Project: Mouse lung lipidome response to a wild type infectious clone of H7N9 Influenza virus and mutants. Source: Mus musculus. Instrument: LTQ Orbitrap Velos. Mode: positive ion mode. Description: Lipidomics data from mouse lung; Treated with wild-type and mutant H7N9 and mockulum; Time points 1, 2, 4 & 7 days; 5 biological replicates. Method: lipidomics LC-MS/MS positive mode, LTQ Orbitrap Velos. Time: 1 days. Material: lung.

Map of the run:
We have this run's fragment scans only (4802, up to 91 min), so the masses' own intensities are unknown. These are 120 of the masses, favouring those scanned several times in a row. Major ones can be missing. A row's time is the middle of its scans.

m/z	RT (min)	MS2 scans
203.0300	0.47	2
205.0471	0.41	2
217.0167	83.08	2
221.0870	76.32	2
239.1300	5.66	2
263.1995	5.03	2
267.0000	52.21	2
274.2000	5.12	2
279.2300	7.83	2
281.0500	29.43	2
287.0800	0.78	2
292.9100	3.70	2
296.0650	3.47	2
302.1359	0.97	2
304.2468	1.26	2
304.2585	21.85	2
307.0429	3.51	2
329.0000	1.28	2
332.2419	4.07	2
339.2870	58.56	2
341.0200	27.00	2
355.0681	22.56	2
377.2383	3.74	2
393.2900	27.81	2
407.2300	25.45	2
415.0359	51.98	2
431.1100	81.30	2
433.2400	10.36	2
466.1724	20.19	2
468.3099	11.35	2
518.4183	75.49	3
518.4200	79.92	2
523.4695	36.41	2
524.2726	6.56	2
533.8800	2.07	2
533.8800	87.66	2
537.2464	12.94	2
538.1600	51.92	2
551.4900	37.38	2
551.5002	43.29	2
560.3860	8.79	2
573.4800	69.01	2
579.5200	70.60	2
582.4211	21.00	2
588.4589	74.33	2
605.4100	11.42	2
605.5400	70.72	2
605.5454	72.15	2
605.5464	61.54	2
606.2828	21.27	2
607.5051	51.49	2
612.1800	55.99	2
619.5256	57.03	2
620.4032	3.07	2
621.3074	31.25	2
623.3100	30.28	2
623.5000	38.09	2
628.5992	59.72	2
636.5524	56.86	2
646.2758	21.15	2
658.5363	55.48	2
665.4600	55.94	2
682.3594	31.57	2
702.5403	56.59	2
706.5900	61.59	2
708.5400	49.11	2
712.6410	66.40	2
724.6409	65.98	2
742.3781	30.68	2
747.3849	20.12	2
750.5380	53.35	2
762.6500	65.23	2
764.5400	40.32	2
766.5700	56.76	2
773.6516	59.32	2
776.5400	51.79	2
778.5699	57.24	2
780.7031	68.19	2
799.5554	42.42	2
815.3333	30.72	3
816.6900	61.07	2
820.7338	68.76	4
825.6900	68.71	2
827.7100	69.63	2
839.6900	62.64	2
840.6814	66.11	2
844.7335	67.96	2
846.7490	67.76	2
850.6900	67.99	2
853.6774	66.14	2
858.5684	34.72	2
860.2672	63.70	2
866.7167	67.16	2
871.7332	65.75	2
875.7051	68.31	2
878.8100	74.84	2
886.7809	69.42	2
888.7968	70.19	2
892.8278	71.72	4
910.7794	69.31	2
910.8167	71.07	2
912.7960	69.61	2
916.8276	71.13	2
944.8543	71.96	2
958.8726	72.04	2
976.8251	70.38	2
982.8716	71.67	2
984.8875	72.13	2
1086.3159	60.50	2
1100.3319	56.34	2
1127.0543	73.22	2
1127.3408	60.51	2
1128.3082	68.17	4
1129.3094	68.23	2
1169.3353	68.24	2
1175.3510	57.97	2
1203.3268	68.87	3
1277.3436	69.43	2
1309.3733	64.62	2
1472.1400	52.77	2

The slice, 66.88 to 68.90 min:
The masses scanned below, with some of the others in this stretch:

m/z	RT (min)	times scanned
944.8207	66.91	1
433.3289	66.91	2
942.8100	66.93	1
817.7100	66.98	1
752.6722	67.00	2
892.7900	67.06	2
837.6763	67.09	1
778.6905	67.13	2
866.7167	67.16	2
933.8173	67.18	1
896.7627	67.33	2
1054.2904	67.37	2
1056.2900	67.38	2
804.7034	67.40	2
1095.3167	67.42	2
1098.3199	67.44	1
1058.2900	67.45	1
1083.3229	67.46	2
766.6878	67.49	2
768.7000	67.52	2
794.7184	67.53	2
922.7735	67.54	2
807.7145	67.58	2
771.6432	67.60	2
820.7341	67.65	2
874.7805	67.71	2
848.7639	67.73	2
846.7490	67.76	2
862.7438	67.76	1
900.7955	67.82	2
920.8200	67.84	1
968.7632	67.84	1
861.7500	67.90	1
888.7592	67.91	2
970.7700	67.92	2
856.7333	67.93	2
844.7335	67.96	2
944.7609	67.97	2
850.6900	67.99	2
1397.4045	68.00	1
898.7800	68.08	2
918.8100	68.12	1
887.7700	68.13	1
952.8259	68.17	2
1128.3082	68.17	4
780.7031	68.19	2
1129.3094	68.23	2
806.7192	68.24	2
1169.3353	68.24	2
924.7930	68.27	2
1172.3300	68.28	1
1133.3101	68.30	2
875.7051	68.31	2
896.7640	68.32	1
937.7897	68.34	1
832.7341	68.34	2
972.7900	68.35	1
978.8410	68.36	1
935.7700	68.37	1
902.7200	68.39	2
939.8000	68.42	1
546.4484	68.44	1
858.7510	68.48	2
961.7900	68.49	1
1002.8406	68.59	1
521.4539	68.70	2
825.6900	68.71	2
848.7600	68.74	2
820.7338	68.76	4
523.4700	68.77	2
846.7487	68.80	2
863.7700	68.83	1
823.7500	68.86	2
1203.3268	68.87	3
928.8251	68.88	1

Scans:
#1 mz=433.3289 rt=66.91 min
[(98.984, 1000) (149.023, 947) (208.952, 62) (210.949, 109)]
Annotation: Tentative composition C27H45O4+. Much of the strong signal is not assigned to this ion.

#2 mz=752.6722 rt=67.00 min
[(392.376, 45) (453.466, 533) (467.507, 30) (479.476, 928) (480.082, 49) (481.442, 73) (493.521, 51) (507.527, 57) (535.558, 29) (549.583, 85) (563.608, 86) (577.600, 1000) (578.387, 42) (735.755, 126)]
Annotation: The ion is C46H90NO6+. A better scan would help confirm this.

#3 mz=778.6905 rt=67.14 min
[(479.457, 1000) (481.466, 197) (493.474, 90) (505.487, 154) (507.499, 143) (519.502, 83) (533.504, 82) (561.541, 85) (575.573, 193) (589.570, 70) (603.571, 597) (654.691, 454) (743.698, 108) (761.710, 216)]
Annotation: The ion is C48H92NO6+. A better scan would help confirm this.

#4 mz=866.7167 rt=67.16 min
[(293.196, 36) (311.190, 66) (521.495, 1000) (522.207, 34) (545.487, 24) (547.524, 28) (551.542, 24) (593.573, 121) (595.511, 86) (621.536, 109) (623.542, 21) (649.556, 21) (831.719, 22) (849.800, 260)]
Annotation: Tentative composition C55H96NO6+. Likely class: Glycerolipids.
Assigned peaks: 521.495 = C37H63N+•

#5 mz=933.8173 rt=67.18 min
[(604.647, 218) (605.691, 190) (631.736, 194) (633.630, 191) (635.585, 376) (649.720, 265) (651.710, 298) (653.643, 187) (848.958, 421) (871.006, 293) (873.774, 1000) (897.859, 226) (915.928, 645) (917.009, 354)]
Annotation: Tentative composition C57H109N2O7+. This ion alone may not settle the call.

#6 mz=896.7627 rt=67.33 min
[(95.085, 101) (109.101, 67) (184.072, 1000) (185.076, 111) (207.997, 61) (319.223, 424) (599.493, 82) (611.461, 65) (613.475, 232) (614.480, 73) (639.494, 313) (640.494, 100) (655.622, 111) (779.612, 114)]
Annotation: Small ions: 109.101 C8H13+, 95.085 C7H11+.

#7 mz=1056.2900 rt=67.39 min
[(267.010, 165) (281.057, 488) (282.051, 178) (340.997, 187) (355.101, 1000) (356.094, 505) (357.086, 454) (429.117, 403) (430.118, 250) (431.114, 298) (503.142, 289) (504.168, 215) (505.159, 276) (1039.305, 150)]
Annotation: Reads as siloxane background ion. A better scan would help confirm this.

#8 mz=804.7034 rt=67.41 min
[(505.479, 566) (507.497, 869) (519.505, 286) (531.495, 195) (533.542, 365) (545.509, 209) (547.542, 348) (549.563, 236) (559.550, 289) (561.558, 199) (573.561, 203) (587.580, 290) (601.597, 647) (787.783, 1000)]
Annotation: Tentative composition C50H94NO6+.

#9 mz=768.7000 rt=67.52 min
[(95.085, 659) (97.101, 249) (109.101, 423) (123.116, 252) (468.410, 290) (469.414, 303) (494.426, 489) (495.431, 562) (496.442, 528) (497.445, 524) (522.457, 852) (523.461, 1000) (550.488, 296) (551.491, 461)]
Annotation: Small ions: 123.116 C9H15+, 109.101 C8H13+, 97.101 C7H13+, 95.085 C7H11+.

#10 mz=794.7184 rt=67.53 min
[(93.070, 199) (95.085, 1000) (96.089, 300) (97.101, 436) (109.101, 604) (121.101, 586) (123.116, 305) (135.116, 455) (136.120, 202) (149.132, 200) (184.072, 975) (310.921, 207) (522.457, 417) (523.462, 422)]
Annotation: Small ions: 149.132 C11H17+, 135.116 C10H15+, 123.116 C9H15+, 121.101 C9H13+, 109.101 C8H13+, 97.101 C7H13+, 95.085 C7H11+, 93.070 C7H9+.

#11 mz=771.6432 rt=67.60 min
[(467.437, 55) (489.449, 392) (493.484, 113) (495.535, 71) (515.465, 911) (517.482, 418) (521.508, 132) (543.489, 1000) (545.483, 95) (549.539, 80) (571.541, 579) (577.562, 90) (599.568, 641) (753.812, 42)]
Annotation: The ion is C47H88NaO6+. Likely class: Glycerolipids. A better scan would help confirm this.
Assigned peaks: 489.449 = C29H61O5+; 515.465 = C31H63O5+; 517.482 = C31H65O5+

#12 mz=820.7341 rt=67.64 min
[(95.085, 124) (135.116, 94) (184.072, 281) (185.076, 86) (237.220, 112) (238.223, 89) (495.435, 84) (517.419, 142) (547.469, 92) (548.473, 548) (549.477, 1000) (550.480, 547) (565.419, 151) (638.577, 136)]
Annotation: The ion is C51H98NO6+.

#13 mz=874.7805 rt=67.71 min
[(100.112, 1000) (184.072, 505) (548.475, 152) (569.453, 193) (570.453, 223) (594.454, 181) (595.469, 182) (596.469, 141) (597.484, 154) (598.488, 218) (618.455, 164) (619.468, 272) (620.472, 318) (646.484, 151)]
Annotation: Small ions: 100.112 C6H14N+.

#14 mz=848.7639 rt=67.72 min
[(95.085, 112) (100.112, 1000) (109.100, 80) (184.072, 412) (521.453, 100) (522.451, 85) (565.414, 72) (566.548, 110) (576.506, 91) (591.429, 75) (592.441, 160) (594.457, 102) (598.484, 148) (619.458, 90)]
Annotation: Small ions: 100.112 C6H14N+, 95.085 C7H11+.

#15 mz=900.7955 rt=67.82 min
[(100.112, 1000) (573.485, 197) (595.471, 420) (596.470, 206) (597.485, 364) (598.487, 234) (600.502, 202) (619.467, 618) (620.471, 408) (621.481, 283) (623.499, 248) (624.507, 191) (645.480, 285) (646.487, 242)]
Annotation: Tentative composition C57H106NO6+.

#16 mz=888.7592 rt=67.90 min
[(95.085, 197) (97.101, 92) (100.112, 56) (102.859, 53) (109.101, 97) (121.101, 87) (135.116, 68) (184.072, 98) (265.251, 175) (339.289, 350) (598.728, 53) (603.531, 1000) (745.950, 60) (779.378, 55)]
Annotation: Small ions: 135.116 C10H15+, 121.101 C9H13+, 109.101 C8H13+, 100.112 C6H14N+, 97.101 C7H13+, 95.085 C7H11+.

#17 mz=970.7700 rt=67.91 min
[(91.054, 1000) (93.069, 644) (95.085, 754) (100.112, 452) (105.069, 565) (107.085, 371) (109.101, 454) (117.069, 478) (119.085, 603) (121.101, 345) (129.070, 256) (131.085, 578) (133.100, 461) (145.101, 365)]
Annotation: Small ions: 145.101 C11H13+, 133.100 C10H13+, 131.085 C10H11+, 129.070 C10H9+, 121.101 C9H13+, 119.085 C9H11+, 117.069 C9H9+, 109.101 C8H13+, 107.085 C8H11+, 105.069 C8H9+, 100.112 C6H14N+, 95.085 C7H11+, 93.069 C7H9+, 91.054 C7H7+.

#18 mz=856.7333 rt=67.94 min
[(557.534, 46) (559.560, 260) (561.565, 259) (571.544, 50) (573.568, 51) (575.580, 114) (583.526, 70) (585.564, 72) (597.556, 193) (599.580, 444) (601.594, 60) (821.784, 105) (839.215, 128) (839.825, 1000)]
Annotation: Tentative composition C54H98NO6+. Much of the strong signal is not assigned to this ion.

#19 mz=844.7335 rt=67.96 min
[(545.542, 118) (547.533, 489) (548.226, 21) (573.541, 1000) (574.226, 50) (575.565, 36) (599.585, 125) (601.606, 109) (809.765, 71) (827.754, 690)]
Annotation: The ion is C53H98NO6+. A better scan would help confirm this.

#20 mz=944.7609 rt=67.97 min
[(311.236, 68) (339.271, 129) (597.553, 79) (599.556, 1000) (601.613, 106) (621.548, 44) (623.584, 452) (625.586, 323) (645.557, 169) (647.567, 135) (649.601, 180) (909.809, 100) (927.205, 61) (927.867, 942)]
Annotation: The ion is C61H102NO6+. A better scan would help confirm this.

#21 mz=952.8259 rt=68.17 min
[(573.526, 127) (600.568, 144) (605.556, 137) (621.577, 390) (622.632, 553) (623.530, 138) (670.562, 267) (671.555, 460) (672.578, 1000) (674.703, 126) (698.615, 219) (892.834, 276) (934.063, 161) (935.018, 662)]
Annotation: Tentative composition C61H110NO6+.

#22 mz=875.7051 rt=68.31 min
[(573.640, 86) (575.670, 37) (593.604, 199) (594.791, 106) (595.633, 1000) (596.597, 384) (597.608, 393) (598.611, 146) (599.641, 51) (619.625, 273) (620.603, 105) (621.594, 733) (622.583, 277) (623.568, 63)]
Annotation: The ion is C55H96NaO6+. A better scan would help confirm this.

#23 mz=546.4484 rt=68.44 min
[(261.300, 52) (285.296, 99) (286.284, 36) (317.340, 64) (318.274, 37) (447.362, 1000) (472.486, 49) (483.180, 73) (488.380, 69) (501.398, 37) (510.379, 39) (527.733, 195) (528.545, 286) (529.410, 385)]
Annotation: Tentative composition C34H60NO4+.
Assigned peaks: 447.362 = C32H47O+

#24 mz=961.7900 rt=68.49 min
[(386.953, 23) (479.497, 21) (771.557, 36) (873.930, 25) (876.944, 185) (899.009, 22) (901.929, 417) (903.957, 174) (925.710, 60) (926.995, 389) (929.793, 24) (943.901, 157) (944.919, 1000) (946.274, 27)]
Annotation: Tentative composition C61H105N2O6+. This ion alone may not settle the call. Much of the strong signal is not assigned to this ion.

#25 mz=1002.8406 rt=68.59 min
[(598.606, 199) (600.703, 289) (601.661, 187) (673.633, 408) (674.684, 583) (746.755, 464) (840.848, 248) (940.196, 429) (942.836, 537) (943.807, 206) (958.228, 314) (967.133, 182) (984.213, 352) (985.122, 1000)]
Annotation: Tentative composition C65H112NO6+.

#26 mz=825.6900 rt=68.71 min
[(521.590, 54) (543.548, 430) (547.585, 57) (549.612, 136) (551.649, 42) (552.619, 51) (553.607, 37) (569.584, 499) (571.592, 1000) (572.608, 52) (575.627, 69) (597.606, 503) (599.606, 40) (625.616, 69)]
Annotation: Tentative composition C51H94NaO6+. A better scan would help confirm this.

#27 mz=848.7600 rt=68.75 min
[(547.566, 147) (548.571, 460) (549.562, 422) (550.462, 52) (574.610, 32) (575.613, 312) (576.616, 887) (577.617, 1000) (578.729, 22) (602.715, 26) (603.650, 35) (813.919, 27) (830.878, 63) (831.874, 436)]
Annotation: Tentative composition C53H100NO6+. What was isolated is the M+2 isotope of that ion.

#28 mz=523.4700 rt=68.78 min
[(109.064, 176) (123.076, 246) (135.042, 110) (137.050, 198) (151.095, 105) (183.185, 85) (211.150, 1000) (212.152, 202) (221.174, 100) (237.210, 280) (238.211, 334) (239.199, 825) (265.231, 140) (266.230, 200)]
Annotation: The ion is C33H63O4+. A better scan would help confirm this.

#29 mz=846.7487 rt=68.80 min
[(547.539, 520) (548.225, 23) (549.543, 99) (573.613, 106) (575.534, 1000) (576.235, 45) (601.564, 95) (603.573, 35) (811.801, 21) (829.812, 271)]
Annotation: The ion is C53H100NO6+. A better scan would help confirm this.

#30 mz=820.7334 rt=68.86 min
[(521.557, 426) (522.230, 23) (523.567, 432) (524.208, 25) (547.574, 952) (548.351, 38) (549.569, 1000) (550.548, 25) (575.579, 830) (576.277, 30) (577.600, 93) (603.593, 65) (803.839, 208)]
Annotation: The ion is C51H98NO6+. A better scan would help confirm this.

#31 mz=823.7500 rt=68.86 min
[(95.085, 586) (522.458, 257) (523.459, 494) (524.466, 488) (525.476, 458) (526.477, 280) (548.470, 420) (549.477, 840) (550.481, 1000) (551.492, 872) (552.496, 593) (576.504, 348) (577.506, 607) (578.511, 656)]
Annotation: Tentative composition C51H100NO6+. What was isolated is the M+1 isotope of that ion.

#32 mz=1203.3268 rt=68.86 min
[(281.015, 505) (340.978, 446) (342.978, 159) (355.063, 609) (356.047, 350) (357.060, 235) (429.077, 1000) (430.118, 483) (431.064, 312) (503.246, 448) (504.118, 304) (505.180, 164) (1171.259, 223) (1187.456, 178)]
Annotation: Reads as siloxane background ion. A better scan would help confirm this.

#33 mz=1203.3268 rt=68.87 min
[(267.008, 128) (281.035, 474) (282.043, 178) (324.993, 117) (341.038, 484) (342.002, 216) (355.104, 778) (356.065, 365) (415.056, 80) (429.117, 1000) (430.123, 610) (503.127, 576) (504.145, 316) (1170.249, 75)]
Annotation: Reads as siloxane background ion. A better scan would help confirm this.

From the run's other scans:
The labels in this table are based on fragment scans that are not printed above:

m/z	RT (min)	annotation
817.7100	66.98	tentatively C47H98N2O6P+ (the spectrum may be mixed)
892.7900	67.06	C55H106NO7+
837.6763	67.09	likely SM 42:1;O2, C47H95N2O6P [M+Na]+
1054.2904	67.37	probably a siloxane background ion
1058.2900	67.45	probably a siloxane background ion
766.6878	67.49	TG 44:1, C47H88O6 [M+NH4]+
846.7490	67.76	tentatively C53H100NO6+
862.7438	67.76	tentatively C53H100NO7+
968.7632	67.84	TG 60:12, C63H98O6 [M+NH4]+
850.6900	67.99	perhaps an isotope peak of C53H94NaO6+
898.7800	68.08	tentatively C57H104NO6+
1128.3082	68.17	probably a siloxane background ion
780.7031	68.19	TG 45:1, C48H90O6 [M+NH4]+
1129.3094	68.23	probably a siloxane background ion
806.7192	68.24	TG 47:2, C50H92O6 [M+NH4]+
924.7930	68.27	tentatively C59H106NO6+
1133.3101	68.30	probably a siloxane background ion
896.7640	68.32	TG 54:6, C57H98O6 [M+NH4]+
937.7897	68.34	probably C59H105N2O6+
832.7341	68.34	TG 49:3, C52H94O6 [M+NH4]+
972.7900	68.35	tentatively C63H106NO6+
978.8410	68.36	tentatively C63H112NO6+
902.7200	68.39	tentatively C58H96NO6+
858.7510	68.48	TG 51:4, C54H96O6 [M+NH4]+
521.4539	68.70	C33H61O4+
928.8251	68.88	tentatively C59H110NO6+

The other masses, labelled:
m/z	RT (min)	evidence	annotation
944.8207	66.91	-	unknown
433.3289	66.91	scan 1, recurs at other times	tentatively C27H45O4+ (the spectrum may be mixed) (perhaps background, or a peak's tail)
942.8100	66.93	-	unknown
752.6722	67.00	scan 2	probably C46H90NO6+
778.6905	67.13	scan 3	probably C48H92NO6+
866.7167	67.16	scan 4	tentatively C55H96NO6+
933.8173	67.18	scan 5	tentatively C57H109N2O7+
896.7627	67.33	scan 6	unknown
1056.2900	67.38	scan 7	probably a siloxane background ion
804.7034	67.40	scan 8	tentatively C50H94NO6+
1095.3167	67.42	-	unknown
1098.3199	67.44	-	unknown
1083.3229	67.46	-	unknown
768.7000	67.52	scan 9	unknown
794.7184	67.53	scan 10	unknown
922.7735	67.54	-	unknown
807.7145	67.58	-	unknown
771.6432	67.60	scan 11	probably C47H88NaO6+
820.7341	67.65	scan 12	probably C51H98NO6+
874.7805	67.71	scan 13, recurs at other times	unknown (perhaps background, or a peak's tail)
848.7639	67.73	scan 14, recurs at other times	unknown (perhaps background, or a peak's tail)
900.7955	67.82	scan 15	tentatively C57H106NO6+
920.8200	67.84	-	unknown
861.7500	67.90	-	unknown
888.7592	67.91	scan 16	unknown
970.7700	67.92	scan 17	unknown
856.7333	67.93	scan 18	tentatively C54H98NO6+ (the spectrum may be mixed)
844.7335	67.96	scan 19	probably C53H98NO6+
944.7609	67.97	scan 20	probably C61H102NO6+
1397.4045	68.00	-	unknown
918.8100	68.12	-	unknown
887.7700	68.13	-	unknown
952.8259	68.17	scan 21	tentatively C61H110NO6+
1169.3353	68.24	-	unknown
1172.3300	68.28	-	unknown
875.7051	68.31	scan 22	probably C55H96NaO6+
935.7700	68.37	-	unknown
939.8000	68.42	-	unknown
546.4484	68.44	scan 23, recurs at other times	tentatively C34H60NO4+ (perhaps background, or a peak's tail)
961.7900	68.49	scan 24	tentatively C61H105N2O6+ (the spectrum may be mixed)
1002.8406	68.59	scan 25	tentatively C65H112NO6+
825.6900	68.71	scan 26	tentatively C51H94NaO6+
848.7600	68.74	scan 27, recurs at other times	perhaps an isotope peak of C53H100NO6+ (perhaps background, or a peak's tail)
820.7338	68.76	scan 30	probably C51H98NO6+
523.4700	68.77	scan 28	probably C33H63O4+
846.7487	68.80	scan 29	probably C53H100NO6+
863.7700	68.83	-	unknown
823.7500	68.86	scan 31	perhaps an isotope peak of C51H100NO6+
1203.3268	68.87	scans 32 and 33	probably a siloxane background ion